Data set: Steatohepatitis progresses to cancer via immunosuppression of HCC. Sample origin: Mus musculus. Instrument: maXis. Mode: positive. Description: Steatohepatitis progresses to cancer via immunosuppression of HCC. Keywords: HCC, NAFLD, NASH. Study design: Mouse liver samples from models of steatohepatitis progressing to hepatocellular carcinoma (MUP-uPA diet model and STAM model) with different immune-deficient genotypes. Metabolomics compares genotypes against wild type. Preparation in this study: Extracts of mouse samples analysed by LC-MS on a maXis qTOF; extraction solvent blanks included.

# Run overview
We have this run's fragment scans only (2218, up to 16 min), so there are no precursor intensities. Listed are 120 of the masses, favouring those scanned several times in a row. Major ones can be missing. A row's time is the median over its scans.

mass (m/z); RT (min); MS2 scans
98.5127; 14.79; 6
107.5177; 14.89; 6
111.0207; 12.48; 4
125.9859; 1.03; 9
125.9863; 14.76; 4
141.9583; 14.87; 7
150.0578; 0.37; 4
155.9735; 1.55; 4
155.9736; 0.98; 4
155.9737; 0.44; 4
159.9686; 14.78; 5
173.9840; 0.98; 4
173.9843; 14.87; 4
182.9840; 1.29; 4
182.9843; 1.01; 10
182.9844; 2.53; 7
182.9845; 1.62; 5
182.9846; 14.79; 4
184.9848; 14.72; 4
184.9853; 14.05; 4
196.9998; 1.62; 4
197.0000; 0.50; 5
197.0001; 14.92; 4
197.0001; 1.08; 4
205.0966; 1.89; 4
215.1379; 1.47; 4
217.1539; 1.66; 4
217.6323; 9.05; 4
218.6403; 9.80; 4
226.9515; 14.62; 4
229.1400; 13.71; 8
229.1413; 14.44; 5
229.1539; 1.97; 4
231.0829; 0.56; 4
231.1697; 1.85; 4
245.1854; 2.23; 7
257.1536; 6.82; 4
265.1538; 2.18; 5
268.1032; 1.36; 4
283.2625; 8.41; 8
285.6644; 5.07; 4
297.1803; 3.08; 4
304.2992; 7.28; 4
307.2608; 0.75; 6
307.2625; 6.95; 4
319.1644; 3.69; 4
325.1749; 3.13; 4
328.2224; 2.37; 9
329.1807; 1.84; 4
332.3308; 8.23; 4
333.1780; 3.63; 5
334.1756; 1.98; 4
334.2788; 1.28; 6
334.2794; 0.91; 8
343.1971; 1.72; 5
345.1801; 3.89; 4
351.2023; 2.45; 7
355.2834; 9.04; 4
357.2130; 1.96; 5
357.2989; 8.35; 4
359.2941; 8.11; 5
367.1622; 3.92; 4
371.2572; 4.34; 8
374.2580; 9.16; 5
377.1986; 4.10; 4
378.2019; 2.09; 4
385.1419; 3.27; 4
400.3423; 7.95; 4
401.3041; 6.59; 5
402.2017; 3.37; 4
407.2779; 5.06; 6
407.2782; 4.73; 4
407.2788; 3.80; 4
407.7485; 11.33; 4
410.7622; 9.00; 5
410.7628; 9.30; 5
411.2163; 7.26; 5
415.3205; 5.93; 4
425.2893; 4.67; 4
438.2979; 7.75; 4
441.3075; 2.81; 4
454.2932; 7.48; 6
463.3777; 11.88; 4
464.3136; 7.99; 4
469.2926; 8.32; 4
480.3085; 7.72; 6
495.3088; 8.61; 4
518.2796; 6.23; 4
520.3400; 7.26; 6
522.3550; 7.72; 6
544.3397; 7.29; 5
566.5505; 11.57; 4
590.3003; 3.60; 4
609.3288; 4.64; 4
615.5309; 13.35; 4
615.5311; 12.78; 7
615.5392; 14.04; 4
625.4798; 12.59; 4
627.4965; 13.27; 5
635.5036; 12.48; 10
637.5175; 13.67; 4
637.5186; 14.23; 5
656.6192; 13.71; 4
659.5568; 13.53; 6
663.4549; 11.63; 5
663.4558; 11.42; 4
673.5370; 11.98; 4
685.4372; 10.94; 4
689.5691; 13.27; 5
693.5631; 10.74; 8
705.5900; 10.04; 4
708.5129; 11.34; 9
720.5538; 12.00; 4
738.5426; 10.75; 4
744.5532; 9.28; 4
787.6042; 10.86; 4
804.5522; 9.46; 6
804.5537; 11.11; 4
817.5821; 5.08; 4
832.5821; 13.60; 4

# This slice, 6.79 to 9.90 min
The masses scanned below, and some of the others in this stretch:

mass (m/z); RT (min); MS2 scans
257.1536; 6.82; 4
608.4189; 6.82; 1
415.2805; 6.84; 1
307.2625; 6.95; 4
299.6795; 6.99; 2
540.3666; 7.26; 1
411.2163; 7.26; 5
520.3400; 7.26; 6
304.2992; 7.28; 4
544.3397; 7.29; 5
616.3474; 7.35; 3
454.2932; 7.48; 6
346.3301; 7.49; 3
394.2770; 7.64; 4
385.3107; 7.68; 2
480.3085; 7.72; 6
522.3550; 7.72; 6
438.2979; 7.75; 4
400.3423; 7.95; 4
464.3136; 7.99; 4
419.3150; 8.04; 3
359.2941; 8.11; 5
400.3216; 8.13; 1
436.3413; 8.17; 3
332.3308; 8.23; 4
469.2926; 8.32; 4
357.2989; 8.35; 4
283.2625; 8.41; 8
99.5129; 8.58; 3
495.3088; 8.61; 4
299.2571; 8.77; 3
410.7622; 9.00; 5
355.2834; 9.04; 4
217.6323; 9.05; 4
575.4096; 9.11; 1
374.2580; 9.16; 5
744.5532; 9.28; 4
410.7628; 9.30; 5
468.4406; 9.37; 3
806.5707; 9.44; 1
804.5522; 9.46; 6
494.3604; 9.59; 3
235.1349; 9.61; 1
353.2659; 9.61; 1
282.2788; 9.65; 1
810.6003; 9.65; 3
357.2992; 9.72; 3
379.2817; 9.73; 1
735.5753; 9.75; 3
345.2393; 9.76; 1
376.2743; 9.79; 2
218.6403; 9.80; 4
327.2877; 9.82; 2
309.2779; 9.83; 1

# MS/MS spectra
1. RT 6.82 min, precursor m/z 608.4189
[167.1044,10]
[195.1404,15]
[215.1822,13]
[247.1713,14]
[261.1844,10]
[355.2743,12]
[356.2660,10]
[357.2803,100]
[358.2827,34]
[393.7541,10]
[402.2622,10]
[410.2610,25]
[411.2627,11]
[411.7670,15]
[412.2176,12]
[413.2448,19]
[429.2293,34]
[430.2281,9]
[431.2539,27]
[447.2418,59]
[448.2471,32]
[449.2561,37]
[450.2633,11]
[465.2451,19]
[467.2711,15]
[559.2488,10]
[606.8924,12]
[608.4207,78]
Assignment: No confident formula. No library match.

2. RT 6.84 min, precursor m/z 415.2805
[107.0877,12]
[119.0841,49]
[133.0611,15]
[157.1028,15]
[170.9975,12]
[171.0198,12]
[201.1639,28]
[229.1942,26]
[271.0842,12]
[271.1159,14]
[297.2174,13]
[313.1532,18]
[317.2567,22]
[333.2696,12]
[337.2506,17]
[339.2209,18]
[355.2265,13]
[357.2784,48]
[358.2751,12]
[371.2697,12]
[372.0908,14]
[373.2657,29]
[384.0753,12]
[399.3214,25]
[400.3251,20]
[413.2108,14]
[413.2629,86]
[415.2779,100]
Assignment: Fragments: 357.2784 C24H37O2+, 229.1942 C17H25+, 201.1639 C15H21+, 133.0611 C7H10NaO+. Best ion formula, uncertain: C24H40NaO4+.

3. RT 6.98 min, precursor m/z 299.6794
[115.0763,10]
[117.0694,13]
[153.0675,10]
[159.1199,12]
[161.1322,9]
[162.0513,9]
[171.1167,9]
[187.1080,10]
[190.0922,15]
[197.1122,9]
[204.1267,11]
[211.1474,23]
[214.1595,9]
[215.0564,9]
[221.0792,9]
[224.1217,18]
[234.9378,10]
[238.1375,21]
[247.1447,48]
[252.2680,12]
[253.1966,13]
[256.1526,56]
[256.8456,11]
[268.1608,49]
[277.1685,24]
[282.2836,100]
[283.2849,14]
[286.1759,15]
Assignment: No confident formula. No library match.

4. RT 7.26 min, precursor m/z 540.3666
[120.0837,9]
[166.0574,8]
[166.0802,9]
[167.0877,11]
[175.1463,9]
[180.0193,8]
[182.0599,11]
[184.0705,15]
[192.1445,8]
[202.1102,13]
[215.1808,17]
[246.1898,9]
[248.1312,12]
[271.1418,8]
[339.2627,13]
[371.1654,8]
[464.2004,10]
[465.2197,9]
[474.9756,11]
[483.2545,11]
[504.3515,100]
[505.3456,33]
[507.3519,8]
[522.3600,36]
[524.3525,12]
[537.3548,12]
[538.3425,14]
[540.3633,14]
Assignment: Best ion formula, uncertain: C33H50NO5+.

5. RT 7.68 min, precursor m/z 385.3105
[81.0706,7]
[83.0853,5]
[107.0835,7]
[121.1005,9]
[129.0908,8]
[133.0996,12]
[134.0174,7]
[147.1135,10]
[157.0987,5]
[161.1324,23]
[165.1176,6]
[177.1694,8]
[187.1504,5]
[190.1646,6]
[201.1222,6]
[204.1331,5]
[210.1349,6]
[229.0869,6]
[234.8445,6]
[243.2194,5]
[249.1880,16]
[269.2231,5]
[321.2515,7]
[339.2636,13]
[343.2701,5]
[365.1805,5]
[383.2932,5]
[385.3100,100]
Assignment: Best ion formula, uncertain: C26H41O2+. This scan alone may not settle the call.

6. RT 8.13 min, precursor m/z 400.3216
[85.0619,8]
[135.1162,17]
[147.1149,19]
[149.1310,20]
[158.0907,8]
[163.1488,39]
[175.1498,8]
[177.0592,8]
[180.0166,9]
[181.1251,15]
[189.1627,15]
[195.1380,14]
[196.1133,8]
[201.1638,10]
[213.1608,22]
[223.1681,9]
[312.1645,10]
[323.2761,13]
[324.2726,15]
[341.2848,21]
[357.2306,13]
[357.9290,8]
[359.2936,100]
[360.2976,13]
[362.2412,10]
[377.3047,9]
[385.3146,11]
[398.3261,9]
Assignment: Best ion formula, uncertain: C26H42NO2+. Another ion of the same compound would help confirm this.

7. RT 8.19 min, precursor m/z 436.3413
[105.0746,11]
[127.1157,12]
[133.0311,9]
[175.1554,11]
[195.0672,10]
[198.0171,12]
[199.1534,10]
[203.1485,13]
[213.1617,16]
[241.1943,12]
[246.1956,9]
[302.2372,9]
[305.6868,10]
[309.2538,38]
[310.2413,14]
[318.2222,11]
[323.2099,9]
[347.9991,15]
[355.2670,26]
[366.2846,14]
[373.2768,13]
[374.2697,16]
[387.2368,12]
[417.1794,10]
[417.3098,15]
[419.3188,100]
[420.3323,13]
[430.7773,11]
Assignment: Best ion formula, uncertain: C26H46NO4+. Some main peaks are unassigned, so the spectrum may be mixed.

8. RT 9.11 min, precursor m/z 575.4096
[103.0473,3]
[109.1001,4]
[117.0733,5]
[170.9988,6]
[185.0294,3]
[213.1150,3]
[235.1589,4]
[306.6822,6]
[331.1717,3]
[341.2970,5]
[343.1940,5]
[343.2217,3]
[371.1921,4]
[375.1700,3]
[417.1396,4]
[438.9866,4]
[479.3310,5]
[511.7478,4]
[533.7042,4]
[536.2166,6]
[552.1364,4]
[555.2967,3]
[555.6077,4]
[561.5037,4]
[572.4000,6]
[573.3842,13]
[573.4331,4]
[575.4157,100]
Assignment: Fragments with one fitting formula: 109.1001 C8H13+. No confident formula. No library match.

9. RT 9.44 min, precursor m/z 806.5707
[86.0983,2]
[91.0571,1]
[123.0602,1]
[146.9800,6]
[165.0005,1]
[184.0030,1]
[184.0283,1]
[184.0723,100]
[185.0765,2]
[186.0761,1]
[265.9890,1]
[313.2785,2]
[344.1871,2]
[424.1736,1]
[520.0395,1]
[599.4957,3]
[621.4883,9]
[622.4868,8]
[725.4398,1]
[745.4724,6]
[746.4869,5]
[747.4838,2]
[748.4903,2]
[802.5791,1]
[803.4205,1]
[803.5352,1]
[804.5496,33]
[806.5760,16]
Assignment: Tentatively the lipid PC 38:6 (C46H80NO8P, [M+H]+). This scan alone may not settle the call.

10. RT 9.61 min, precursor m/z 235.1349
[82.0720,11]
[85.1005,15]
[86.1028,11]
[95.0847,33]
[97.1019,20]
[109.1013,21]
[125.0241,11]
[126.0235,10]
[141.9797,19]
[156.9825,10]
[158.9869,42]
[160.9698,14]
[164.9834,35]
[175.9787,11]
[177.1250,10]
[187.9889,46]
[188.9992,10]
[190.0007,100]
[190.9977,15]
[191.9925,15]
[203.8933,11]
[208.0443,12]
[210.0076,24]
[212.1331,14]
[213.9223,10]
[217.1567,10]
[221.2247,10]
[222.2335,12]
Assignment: Fragments with one fitting formula: 109.1013 C8H13+, 97.1019 C7H13+, 85.1005 C6H13+. No confident formula. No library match.

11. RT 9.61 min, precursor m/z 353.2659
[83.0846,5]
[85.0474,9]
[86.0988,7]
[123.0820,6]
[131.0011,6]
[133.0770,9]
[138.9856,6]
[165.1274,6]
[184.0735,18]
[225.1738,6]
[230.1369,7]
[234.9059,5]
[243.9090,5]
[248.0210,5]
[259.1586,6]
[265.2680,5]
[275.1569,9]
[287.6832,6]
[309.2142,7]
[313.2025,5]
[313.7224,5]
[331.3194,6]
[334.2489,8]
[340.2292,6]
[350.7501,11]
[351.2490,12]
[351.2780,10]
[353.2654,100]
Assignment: Fragments with one fitting formula: 83.0846 C6H11+. No confident formula. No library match.

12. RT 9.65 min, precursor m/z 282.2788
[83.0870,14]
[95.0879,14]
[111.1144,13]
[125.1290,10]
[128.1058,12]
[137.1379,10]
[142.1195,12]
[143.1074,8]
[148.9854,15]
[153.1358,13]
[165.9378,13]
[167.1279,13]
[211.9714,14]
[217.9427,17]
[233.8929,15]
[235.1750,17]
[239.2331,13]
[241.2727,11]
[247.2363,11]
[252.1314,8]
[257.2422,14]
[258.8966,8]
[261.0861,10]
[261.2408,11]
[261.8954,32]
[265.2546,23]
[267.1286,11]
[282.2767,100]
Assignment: Best ion formula, uncertain: C18H36NO+. Some main peaks are unassigned, so the spectrum may be mixed.

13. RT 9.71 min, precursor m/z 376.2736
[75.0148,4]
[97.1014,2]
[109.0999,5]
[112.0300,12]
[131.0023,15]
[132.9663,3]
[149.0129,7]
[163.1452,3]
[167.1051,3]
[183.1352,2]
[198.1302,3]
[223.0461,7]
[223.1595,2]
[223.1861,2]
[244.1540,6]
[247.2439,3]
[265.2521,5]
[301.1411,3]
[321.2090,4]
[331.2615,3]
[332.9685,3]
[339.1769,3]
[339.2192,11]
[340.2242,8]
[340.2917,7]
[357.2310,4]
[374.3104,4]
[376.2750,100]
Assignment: Fragments with one fitting formula: 97.1014 C7H13+. No confident formula. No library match.

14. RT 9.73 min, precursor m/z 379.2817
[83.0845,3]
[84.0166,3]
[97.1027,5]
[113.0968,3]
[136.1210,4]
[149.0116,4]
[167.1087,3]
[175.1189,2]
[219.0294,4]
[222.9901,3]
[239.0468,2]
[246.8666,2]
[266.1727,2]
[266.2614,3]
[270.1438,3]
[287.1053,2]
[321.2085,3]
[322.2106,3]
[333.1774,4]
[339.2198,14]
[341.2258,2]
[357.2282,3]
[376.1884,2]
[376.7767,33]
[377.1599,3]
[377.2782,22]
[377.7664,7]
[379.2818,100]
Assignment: Best ion formula, uncertain: C21H40NaO4+. Another ion of the same compound would help confirm this.

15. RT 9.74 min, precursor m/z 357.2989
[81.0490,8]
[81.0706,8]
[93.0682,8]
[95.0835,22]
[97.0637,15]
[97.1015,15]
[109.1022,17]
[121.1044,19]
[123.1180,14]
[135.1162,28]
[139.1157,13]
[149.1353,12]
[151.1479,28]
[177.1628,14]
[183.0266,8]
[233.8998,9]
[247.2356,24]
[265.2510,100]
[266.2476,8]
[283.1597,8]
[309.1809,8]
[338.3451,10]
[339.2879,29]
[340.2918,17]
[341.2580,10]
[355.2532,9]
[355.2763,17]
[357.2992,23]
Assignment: Losses from the precursor: H2O to 339.2879. Assigned product ions: 339.2879 C21H39O3+, 265.2510 C18H33O+, 151.1479 C11H19+, 135.1162 C10H15+. C21H41O4+; most likely C21H40O4 as [M+H]+. No structure assigned.

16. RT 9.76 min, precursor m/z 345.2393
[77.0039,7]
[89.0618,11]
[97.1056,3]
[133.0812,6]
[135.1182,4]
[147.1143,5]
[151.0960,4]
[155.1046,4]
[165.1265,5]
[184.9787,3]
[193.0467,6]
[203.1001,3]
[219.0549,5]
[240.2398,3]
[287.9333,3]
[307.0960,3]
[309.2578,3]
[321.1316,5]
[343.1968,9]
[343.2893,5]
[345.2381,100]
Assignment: The ion is C20H34NaO3+. Another ion of the same compound would help confirm this.

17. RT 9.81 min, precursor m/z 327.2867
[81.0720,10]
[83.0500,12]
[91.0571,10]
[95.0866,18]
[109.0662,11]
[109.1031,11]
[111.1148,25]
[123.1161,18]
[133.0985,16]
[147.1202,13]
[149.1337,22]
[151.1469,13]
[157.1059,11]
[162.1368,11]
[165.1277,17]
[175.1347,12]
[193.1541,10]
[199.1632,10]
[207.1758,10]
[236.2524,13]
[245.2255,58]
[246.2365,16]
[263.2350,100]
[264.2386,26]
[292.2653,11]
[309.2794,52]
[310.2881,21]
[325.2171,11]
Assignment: Best ion formula, uncertain: C20H39O3+. This scan alone may not settle the call.

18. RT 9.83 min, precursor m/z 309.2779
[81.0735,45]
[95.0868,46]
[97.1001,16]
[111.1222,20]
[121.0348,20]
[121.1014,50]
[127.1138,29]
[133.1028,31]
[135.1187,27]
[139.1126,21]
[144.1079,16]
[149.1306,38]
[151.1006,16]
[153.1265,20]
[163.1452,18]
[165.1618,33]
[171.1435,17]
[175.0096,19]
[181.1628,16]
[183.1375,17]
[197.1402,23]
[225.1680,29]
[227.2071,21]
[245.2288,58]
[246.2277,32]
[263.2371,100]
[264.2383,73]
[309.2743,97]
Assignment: Losses from the precursor: C2H6O to 263.2371. Fragments with one fitting formula: 121.1014 C9H13+, 97.1001 C7H13+. No confident formula. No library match.

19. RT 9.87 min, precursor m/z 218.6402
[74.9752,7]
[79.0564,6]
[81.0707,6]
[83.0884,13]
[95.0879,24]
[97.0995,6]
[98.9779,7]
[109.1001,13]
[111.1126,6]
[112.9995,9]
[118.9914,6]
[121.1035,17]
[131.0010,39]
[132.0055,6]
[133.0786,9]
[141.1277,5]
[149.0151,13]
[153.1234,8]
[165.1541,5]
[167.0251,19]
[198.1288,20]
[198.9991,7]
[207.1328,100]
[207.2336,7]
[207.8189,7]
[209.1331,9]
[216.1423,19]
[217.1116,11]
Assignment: No confident formula. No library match.

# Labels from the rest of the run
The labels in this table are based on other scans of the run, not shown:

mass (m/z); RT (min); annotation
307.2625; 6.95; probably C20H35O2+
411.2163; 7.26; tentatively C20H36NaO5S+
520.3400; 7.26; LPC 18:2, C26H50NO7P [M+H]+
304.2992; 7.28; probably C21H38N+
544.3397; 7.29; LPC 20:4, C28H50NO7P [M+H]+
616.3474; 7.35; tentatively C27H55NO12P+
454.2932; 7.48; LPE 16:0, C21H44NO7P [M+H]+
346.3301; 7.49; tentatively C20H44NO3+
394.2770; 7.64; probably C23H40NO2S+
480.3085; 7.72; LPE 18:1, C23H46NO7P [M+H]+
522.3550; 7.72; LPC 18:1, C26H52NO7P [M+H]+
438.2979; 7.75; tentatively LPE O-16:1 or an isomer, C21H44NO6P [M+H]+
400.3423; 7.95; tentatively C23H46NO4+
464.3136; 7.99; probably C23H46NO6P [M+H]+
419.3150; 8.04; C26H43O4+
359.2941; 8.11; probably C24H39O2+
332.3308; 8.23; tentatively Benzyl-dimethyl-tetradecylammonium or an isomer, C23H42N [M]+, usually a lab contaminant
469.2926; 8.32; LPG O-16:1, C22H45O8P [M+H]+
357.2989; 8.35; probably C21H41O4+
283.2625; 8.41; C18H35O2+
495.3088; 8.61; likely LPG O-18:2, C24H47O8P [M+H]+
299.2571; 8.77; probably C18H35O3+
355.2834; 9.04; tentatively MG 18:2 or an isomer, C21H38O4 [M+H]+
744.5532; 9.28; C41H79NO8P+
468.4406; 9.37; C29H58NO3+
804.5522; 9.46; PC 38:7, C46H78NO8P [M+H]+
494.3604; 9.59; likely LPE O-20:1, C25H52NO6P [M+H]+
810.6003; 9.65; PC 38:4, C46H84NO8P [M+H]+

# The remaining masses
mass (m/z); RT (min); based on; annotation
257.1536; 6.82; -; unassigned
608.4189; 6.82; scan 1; unassigned
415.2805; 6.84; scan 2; tentatively C24H40NaO4+
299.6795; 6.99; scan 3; unassigned
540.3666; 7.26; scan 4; tentatively C33H50NO5+
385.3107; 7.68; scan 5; tentatively C26H41O2+
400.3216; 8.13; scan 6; tentatively C26H42NO2+
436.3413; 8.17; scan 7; tentatively C26H46NO4+ (the spectrum may be mixed)
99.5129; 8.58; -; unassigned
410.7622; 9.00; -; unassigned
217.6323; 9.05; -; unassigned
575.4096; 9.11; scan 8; unassigned
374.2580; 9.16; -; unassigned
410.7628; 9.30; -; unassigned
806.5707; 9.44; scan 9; tentatively PC 38:6, C46H80NO8P [M+H]+
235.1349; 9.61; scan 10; unassigned
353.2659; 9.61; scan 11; unassigned
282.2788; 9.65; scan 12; tentatively C18H36NO+ (the spectrum may be mixed)
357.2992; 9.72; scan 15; probably C21H40O4 [M+H]+
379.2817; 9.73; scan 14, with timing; probably [M+Na]+ of the molecule that gives 357.2992 (C21H40O4)
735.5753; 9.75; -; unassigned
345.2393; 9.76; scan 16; probably C20H34NaO3+
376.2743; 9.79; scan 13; unassigned
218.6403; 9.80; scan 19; unassigned
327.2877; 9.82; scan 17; tentatively C20H39O3+
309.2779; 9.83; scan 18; unassigned

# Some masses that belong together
- At 9.72 min, 2 masses probably come from one molecule, C21H40O4: 357.2992 [M+H]+ and 379.2817 [M+Na]+.